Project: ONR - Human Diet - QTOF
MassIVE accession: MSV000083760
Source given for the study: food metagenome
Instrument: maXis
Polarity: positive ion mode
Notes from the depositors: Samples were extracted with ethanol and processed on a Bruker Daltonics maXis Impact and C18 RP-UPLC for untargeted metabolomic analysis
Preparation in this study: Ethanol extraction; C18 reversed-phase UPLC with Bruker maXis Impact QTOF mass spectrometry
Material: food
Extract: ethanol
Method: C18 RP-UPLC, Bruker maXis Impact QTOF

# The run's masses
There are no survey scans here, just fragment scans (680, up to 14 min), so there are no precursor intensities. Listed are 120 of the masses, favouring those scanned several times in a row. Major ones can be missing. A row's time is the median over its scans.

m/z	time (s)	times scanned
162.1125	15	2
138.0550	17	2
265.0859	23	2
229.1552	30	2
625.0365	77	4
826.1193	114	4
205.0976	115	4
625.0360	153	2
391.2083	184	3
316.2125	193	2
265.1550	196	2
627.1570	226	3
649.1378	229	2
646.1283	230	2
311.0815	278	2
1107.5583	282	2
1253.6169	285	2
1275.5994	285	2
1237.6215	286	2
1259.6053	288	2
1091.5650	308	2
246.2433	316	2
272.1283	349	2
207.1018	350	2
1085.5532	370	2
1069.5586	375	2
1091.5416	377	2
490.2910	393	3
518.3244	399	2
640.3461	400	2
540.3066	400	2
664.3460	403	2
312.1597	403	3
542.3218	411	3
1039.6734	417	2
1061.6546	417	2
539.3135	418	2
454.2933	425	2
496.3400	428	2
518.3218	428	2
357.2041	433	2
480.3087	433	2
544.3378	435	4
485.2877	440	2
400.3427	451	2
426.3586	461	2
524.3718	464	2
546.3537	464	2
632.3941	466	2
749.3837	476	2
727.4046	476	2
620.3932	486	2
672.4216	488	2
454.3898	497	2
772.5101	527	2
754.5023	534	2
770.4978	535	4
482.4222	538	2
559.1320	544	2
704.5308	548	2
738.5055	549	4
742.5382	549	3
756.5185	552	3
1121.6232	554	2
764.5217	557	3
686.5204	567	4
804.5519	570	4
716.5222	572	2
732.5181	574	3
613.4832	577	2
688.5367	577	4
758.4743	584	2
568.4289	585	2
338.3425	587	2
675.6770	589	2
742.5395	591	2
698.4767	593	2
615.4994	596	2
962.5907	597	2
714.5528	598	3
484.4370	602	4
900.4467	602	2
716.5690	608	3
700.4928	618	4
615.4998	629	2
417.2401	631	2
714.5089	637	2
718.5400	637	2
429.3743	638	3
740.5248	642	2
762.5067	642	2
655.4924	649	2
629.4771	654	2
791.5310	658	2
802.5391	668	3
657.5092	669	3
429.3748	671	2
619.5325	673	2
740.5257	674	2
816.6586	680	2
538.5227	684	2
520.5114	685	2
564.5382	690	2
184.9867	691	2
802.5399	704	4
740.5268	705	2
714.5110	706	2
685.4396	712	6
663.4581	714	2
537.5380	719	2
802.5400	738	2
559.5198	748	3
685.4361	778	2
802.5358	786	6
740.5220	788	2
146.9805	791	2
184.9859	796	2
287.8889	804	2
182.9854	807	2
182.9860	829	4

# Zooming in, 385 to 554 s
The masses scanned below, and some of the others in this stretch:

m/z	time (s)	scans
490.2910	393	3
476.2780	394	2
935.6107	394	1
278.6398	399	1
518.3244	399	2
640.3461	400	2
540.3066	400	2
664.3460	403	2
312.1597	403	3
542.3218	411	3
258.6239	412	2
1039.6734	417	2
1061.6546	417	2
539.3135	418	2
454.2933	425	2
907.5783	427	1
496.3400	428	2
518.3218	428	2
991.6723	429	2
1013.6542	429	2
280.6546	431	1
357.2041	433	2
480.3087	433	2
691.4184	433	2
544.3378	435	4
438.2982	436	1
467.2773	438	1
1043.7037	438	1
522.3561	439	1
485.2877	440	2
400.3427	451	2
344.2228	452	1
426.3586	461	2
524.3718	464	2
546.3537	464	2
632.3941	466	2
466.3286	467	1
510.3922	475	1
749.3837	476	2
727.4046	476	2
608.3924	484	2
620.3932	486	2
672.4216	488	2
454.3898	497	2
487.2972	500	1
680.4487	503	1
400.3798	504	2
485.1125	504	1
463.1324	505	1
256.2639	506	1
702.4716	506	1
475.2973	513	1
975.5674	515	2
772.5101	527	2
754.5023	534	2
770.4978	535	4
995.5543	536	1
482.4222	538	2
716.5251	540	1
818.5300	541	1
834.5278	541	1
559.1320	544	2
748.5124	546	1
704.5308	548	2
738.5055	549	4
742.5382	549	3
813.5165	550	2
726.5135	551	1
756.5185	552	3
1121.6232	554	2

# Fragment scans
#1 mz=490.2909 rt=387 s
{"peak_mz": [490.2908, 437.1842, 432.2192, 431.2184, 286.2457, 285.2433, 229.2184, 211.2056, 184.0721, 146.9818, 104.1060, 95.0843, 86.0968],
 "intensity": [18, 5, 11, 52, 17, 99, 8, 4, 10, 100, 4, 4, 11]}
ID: Tentatively the lipid LPC 14:0 (C22H46NO7P, [M+Na]+).
Peaks: 86.0968 = C5H12N+; 146.9818 = C2H5NaO4P+; 211.2056 = C14H27O+; 285.2433 = C17H33O3+; 431.2184 = C19H37NaO7P+ (C3H9N lost); 490.2908 = C22H46NNaO7P+ (precursor)

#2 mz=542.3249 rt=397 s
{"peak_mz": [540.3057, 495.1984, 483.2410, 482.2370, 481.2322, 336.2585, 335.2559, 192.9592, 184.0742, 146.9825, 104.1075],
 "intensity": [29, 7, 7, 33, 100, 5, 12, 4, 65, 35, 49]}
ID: Composition C28H49NO7P+; not identified further. Much of the strong signal is not assigned to this ion.

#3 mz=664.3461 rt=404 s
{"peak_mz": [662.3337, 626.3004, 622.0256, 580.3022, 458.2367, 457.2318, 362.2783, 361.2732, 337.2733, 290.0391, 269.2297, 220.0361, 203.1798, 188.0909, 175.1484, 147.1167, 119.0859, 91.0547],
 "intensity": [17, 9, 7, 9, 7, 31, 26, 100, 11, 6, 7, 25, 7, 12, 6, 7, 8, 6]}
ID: Likely formula C31H54NO12P ([M+H]+, ion C31H55NO12P+).
Peaks: 91.0547 = C7H7+; 119.0859 = C9H11+; 147.1167 = C11H15+; 175.1484 = C13H19+; 203.1798 = C15H23+; 220.0361 = C11H8O5+•; 337.2733 = C21H37O3+; 361.2732 = C23H37O3+; 457.2318 = C22H35NO9+•
Ranked candidates for C31H54NO12P [M+H]+: CCCCCC=CCC=CCC=CCC=CCCCC(=O)OC(CO)COP(=O)(O)OCCNCC1(O)OCC(O)C(O)C1O (in silico) 15%; CCCCCC=CCC=CCC=CCC=CCCCC(=O)OCC(O)COP(=O)(O)OCCNCC1(O)OCC(O)C(O)C1O (in silico) 6%; not listed 79%

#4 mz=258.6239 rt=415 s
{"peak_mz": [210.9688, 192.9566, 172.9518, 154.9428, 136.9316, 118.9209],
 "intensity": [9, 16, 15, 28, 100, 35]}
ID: Likely inorganic or metal-containing ion.

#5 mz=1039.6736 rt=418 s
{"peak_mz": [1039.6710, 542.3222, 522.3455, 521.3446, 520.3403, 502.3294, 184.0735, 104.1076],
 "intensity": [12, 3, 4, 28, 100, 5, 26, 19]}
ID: Ion formula probably C52H101N2O14P2+. Much of the strong signal is not assigned to this ion.

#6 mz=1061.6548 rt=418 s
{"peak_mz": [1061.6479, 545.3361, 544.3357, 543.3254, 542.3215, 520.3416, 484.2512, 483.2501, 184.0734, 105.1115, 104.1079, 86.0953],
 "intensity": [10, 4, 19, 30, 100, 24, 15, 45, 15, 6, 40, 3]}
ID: Ion formula probably C52H100N2NaO14P2+. Much of the strong signal is not assigned to this ion.

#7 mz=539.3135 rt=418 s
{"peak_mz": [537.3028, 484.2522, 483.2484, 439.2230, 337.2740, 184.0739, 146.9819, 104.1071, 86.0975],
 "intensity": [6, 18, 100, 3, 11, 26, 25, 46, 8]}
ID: Ion formula probably C27H49NaO7P+. Another ion of the same compound would help confirm this.
Peaks: 146.9819 = C2H5NaO4P+; 337.2740 = C21H37O3+; 483.2484 = C23H41NaO7P+ (C4H8 lost)

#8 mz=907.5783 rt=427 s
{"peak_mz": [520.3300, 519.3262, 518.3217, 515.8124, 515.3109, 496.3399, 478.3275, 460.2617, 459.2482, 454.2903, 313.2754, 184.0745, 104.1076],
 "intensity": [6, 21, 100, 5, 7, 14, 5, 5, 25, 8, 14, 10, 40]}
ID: Ion formula probably C42H89N2O14P2+. This scan alone may not settle the call.
Peaks: 104.1076 = C5H14NO+; 184.0745 = C5H15NO4P+; 313.2754 = C19H37O3+; 459.2482 = C18H40N2O9P+; 460.2617 = C26H39NO4P+; 496.3399 = C24H51NO7P+; 515.3109 = C22H48N2O9P+

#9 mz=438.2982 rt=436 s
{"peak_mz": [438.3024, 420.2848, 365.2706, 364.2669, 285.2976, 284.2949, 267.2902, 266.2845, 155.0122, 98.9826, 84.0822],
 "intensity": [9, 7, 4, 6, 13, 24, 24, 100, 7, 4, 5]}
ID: Tentatively the lipid LPE O-16:1 (C21H44NO6P, [M+H]+). Another ion of the same compound would help confirm this.
Peaks: 266.2845 = C18H36N+ (C3H9O6P lost); 284.2949 = C18H38NO+ (C3H7O5P lost); 438.3024 = C21H45NO6P+ (precursor)

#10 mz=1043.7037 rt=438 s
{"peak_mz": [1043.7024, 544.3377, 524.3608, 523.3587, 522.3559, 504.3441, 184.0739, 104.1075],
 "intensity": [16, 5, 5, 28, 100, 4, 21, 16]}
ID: Composition C52H105N2O14P2+; not identified further. Much of the strong signal is not assigned to this ion.

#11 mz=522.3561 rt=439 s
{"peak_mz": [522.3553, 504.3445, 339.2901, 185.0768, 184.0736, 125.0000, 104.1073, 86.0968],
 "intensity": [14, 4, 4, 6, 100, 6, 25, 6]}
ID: LPC 18:1, C26H52NO7P, [M+H]+; lysophosphatidylcholine by its class-specific fragments.
Peaks: 86.0968 = C5H12N+; 104.1073 = C5H14NO+; 125.0000 = C2H6O4P+; 184.0736 = C5H15NO4P+; 504.3445 = C26H51NO6P+ (H2O lost); 522.3553 = C26H53NO7P+ (precursor)

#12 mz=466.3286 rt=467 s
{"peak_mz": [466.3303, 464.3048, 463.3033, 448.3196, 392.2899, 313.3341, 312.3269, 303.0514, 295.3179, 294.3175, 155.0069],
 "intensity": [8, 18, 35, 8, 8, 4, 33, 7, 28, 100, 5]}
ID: Ion formula probably C23H49NO6P+. This scan alone may not settle the call.

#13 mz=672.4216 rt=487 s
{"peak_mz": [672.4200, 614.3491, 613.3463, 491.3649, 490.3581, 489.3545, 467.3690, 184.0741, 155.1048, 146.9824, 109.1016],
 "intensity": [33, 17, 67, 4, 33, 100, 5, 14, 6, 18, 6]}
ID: [M+Na]+ of PC 25:1;O, C33H64NO9P.
Peaks: 109.1016 = C8H13+; 146.9824 = C2H5NaO4P+; 155.1048 = C7H16NaO2+; 489.3545 = C28H50NaO5+ (C5H14NO4P lost); 672.4200 = C33H64NNaO9P+ (precursor)

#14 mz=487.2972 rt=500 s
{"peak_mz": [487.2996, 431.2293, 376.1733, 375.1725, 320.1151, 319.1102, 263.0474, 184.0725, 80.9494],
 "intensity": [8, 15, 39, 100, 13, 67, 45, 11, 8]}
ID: [M+H]+ of C29H43O4P; best candidate, uncertain: CC(C)(C)c1cc2c(c(C(C)(C)C)c1)OP(=O)(O)Oc1c(cc(C(C)(C)C)cc1C(C)(C)C)C2.
Peaks: 263.0474 = C13H12O4P+; 319.1102 = C17H20O4P+ (C12H24 lost); 375.1725 = C21H28O4P+ (C8H16 lost); 487.2996 = C29H44O4P+ (precursor)
Ranked candidates for C29H43O4P [M+H]+: CC(C)(C)c1cc2c(c(C(C)(C)C)c1)OP(=O)(O)Oc1c(cc(C(C)(C)C)cc1C(C)(C)C)C2 53%; CC(C)(C)c1ccc2c(C(C)(C)C)c1Cc1c(C(C)(C)C)ccc(c1C(C)(C)C)OP(=O)(O)O2 4%; COP1(=O)Oc2c(cc(C(C)(C)C)cc2C(C)(C)C)-c2cc(C(C)(C)C)cc(C(C)(C)C)c2O1 4%; CC(C)(C)c1cc2c(c(C(C)(C)C)c1)Cc1c(cc(C(C)(C)C)cc1C(C)(C)C)OP(=O)(O)O2 4%; not listed 35%

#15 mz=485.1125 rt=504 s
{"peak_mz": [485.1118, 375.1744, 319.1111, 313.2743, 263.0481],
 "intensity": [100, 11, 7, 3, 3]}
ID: Composition C23H21F3N2NaO3S+; not identified further. Another ion of the same compound would help confirm this.

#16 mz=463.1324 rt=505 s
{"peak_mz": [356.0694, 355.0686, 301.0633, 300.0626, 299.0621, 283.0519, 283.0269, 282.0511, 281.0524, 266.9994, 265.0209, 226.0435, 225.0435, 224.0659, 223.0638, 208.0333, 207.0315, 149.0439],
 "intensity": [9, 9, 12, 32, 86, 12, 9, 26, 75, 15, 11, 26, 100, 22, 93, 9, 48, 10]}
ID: No confident formula. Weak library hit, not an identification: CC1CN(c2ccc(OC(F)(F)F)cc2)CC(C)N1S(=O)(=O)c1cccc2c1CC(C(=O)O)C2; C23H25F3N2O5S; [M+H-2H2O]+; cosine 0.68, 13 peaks.

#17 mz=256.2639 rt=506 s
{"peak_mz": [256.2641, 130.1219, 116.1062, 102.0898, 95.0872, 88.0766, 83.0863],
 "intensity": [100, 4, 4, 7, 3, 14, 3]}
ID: Composition C16H34NO+; not identified further. This scan alone may not settle the call.

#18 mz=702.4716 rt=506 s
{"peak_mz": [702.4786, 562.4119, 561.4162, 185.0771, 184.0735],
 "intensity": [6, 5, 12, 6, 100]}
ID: Probably PS O-31:3, C37H68NO9P, as [M+H]+.
Peaks: 184.0735 = C5H15NO4P+; 561.4162 = C34H57O6+; 562.4119 = C33H56NO6+; 702.4786 = C37H69NO9P+ (precursor)

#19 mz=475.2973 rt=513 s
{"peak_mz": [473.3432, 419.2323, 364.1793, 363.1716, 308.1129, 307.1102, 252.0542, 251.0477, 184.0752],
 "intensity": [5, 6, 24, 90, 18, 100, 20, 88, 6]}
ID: Likely formula C28H43O4P ([M+H]+, ion C28H44O4P+). Class: Organic phosphoric acids and derivatives.
Peaks: 251.0477 = C12H12O4P+; 252.0542 = C12H13O4P+•; 307.1102 = C16H20O4P+ (C12H24 lost); 363.1716 = C20H28O4P+ (C8H16 lost); 364.1793 = C20H29O4P+•

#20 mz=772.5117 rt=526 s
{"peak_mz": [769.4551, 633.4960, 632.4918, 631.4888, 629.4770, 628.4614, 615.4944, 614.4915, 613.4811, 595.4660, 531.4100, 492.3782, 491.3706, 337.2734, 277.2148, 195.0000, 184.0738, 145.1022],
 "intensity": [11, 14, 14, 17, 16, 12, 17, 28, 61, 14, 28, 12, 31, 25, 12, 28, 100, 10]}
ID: Ion formula probably C41H75NO10P+. This scan alone may not settle the call.
Peaks: 145.1022 = C11H13+; 184.0738 = C5H15NO4P+; 337.2734 = C21H37O3+; 613.4811 = C32H70O8P+ (C9H5NO2 lost); 614.4915 = C35H69NO5P+ (C6H6O5 lost); 628.4614 = C39H65O4P+•; 632.4918 = C38H66NO6+ (C3H9O4P lost)

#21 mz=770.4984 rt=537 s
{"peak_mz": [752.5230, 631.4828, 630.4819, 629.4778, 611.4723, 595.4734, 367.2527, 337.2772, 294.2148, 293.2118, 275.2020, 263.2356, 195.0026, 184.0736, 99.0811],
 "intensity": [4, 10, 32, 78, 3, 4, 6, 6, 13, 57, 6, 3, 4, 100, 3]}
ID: Ion formula probably C41H73NO10P+.
Peaks: 184.0736 = C5H15NO4P+; 275.2020 = C18H27O2+; 293.2118 = C18H29O3+; 629.4778 = C39H65O6+ (C2H8NO4P lost)

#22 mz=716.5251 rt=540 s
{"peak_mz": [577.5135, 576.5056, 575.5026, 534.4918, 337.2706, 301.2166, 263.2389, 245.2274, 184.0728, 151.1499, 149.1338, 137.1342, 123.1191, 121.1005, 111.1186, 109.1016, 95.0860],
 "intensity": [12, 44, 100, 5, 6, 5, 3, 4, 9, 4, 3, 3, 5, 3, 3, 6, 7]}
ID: Composition C39H75NO8P+; not identified further. Class: Glycerophospholipids.
Peaks: 95.0860 = C7H11+; 109.1016 = C8H13+; 184.0728 = C5H15NO4P+; 301.2166 = C20H29O2+; 575.5026 = C37H67O4+ (C2H8NO4P lost)

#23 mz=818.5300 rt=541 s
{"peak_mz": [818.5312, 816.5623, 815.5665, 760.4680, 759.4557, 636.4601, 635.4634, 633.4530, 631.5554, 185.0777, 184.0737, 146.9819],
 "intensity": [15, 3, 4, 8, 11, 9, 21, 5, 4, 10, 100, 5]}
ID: Ion formula probably C44H78NNaO9P+.
Peaks: 146.9819 = C2H5NaO4P+; 633.4530 = C41H61O5+; 635.4634 = C32H69NaO8P+ (C12H9NO lost); 818.5312 = C44H78NNaO9P+ (precursor)

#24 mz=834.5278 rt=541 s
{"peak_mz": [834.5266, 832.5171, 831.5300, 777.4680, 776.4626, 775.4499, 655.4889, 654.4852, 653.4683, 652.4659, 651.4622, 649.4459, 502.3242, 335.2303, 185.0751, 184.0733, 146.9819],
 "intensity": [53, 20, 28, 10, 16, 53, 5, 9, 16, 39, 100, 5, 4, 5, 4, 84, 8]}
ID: Ion formula probably C44H78NNaO10P+.
Peaks: 146.9819 = C2H5NaO4P+; 776.4626 = C41H70NaO10P+•; 777.4680 = C41H71NaO10P+ (C3H7N lost); 834.5266 = C44H78NNaO10P+ (precursor)

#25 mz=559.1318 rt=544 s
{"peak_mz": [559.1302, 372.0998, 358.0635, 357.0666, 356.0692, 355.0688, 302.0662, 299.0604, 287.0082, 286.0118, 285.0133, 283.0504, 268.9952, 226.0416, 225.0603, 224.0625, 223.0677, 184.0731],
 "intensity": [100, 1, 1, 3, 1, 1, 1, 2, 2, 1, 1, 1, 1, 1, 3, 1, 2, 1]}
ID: Likely siloxane background ion. This scan alone may not settle the call.

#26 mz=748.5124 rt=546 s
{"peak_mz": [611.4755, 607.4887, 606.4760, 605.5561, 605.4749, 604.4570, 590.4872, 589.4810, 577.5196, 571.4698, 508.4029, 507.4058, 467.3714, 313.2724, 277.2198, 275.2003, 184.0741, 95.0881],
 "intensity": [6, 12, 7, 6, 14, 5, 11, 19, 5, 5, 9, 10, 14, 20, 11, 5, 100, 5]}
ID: Ion formula probably C39H75NO10P+.

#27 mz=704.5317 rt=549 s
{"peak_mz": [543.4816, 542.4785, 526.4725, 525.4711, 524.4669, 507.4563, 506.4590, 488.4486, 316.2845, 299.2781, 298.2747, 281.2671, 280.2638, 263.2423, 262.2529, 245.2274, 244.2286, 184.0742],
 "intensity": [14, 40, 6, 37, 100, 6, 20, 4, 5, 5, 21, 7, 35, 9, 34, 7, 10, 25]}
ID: Tentatively the lipid HexCer 32:1;O4 (C38H73NO10, [M+H]+).
Peaks: 244.2286 = C14H30NO2+; 245.2274 = C18H29+; 262.2529 = C18H32N+; 280.2638 = C18H34NO+; 298.2747 = C18H36NO2+; 316.2845 = C18H38NO3+; 506.4590 = C32H60NO3+ (C6H14O7 lost); 507.4563 = C36H59O+; 524.4669 = C32H62NO4+ (C6H12O6 lost); 542.4785 = C32H64NO5+ (C6H10O5 lost)

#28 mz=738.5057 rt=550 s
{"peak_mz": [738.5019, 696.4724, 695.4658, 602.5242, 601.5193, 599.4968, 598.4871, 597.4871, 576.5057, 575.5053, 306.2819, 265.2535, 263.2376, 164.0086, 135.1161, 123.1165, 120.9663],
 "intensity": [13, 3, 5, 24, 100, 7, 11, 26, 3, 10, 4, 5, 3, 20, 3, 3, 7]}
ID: Likely formula C39H74NO8P ([M+Na]+, ion C39H74NNaO8P+). Class: Glycerophospholipids.
Peaks: 164.0086 = C2H8NNaO4P+; 265.2535 = C18H33O+; 575.5053 = C37H67O4+ (C2H7NNaO4P lost); 601.5193 = C37H70NaO4+ (C2H4NO4P lost); 695.4658 = C37H69NaO8P+ (C2H5N lost); 738.5019 = C39H74NNaO8P+ (precursor)

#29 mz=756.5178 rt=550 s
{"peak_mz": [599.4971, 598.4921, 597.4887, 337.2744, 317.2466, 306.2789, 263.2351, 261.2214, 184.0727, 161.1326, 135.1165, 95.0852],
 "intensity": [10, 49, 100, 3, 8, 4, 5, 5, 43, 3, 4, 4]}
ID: Ion formula probably C41H75NO9P+.
Peaks: 261.2214 = C18H29O+

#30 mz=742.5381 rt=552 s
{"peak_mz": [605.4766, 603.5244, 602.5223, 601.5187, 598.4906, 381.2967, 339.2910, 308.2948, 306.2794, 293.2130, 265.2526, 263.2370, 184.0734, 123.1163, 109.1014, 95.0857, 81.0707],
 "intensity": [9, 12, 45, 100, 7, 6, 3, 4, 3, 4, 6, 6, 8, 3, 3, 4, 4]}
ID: Composition C41H77NO8P+; not identified further. Class: Glycerophospholipids.
Peaks: 95.0857 = C7H11+; 184.0734 = C5H15NO4P+; 263.2370 = C18H31O+; 265.2526 = C18H33O+; 601.5187 = C39H69O4+ (C2H8NO4P lost)

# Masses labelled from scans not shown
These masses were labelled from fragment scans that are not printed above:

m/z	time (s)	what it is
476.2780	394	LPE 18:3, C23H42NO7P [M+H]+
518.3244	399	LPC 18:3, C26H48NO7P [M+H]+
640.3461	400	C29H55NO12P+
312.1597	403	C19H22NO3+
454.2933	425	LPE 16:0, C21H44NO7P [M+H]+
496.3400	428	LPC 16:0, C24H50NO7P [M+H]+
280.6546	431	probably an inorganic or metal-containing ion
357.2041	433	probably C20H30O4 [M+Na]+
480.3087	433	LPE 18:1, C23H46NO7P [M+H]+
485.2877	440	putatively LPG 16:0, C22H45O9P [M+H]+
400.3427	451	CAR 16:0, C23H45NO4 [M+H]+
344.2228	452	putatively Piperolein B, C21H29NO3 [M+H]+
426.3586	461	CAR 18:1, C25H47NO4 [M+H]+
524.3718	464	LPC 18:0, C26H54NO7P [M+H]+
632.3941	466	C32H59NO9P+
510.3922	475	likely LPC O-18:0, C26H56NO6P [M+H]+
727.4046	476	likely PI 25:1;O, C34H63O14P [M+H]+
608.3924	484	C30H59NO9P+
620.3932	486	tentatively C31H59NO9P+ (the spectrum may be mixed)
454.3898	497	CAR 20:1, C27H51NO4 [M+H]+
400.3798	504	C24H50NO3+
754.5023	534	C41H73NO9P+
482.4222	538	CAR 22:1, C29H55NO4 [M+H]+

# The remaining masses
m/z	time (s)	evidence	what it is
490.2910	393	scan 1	tentatively LPC 14:0, C22H46NO7P [M+Na]+
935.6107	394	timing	probably [2M+H]+ of the molecule that gives 490.2910 (tentatively LPC 14:0)
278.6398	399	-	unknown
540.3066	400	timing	probably [M+Na]+ of the molecule that gives 518.3244 (LPC 18:3)
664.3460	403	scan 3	probably C31H54NO12P [M+H]+
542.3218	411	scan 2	probably C28H49NO7P+ (the spectrum may be mixed)
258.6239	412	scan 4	probably an inorganic or metal-containing ion
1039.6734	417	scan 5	tentatively C52H101N2O14P2+ (the spectrum may be mixed)
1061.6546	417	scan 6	tentatively C52H100N2NaO14P2+ (the spectrum may be mixed)
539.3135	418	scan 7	tentatively C27H49NaO7P+
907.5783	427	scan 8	tentatively C42H89N2O14P2+
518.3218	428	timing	probably [M+Na]+ of the molecule that gives 496.3400 (LPC 16:0)
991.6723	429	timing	probably [2M+H]+ of the molecule that gives 496.3400 (LPC 16:0)
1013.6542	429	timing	probably [2M+Na]+ of the molecule that gives 496.3400 (LPC 16:0)
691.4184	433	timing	probably [2M+Na]+ of the molecule that gives 357.2041 (C20H30O4)
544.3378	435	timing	probably [M+Na]+ of the molecule that gives 522.3561 (LPC 18:1)
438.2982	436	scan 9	tentatively LPE O-16:1, C21H44NO6P [M+H]+
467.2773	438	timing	probably [M+H-H2O]+ of the molecule that gives 485.2877 (putatively LPG 16:0)
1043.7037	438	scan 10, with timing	probably [2M+H]+ of the molecule that gives 522.3561 (LPC 18:1)
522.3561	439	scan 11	LPC 18:1, C26H52NO7P [M+H]+
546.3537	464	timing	probably [M+Na]+ of the molecule that gives 524.3718 (LPC 18:0)
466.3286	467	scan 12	tentatively C23H49NO6P+
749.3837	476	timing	probably [M+Na]+ of the molecule that gives 727.4046 (likely PI 25:1;O)
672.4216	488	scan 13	PC 25:1;O, C33H64NO9P [M+Na]+
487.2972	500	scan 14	tentatively CC(C)(C)c1cc2c(c(C(C)(C)C)c1)OP(=O)(O)Oc1c(cc(C(C)(C)C)cc1C(C)(C)C)C2, C29H43O4P [M+H]+, usually a lab contaminant
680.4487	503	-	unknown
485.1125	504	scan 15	probably C23H21F3N2NaO3S+
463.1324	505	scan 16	unknown
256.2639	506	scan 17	probably C16H34NO+
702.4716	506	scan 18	likely PS O-31:3, C37H68NO9P [M+H]+
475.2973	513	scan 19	probably C28H43O4P [M+H]+
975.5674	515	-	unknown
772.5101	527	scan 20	tentatively C41H75NO10P+
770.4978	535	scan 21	tentatively C41H73NO10P+
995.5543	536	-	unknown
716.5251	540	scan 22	C39H75NO8P+
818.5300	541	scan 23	tentatively C44H78NNaO9P+
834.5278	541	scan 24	tentatively C44H78NNaO10P+
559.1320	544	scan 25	probably a siloxane background ion
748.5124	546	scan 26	tentatively C39H75NO10P+
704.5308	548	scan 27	tentatively HexCer 32:1;O4, C38H73NO10 [M+H]+
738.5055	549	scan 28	probably C39H74NO8P [M+Na]+
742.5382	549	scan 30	C41H77NO8P+
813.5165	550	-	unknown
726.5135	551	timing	probably [M+Na]+ of the molecule that gives 704.5308 (tentatively HexCer 32:1;O4)
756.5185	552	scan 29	tentatively C41H75NO9P+
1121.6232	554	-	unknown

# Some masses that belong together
- At 393 s, 2 masses probably come from one molecule, tentatively LPC 14:0 (C22H46NO7P): 490.2910 [M+Na]+ and 935.6107 [2M+H]+.
- At 399 s, 2 masses probably come from one molecule, LPC 18:3 (C26H48NO7P): 518.3244 [M+H]+ and 540.3066 [M+Na]+.
- At 428 s, 4 masses probably come from one molecule, LPC 16:0 (C24H50NO7P): 496.3400 [M+H]+, 518.3218 [M+Na]+, 991.6723 [2M+H]+ and 1013.6542 [2M+Na]+.
- At 433 s, 2 masses probably come from one molecule, C20H30O4: 357.2041 [M+Na]+ and 691.4184 [2M+Na]+.
- At 439 s, 3 masses probably come from one molecule, LPC 18:1 (C26H52NO7P): 522.3561 [M+H]+, 544.3378 [M+Na]+ and 1043.7037 [2M+H]+.
- At 440 s, 2 masses probably come from one molecule, putatively LPG 16:0 (C22H45O9P): 485.2877 [M+H]+ and 467.2773 [M+H-H2O]+.
- At 464 s, 2 masses probably come from one molecule, LPC 18:0 (C26H54NO7P): 524.3718 [M+H]+ and 546.3537 [M+Na]+.
- At 476 s, 2 masses probably come from one molecule, likely PI 25:1;O (C34H63O14P): 727.4046 [M+H]+ and 749.3837 [M+Na]+.
- At 548 s, 2 masses probably come from one molecule, tentatively HexCer 32:1;O4 (C38H73NO10): 704.5308 [M+H]+ and 726.5135 [M+Na]+.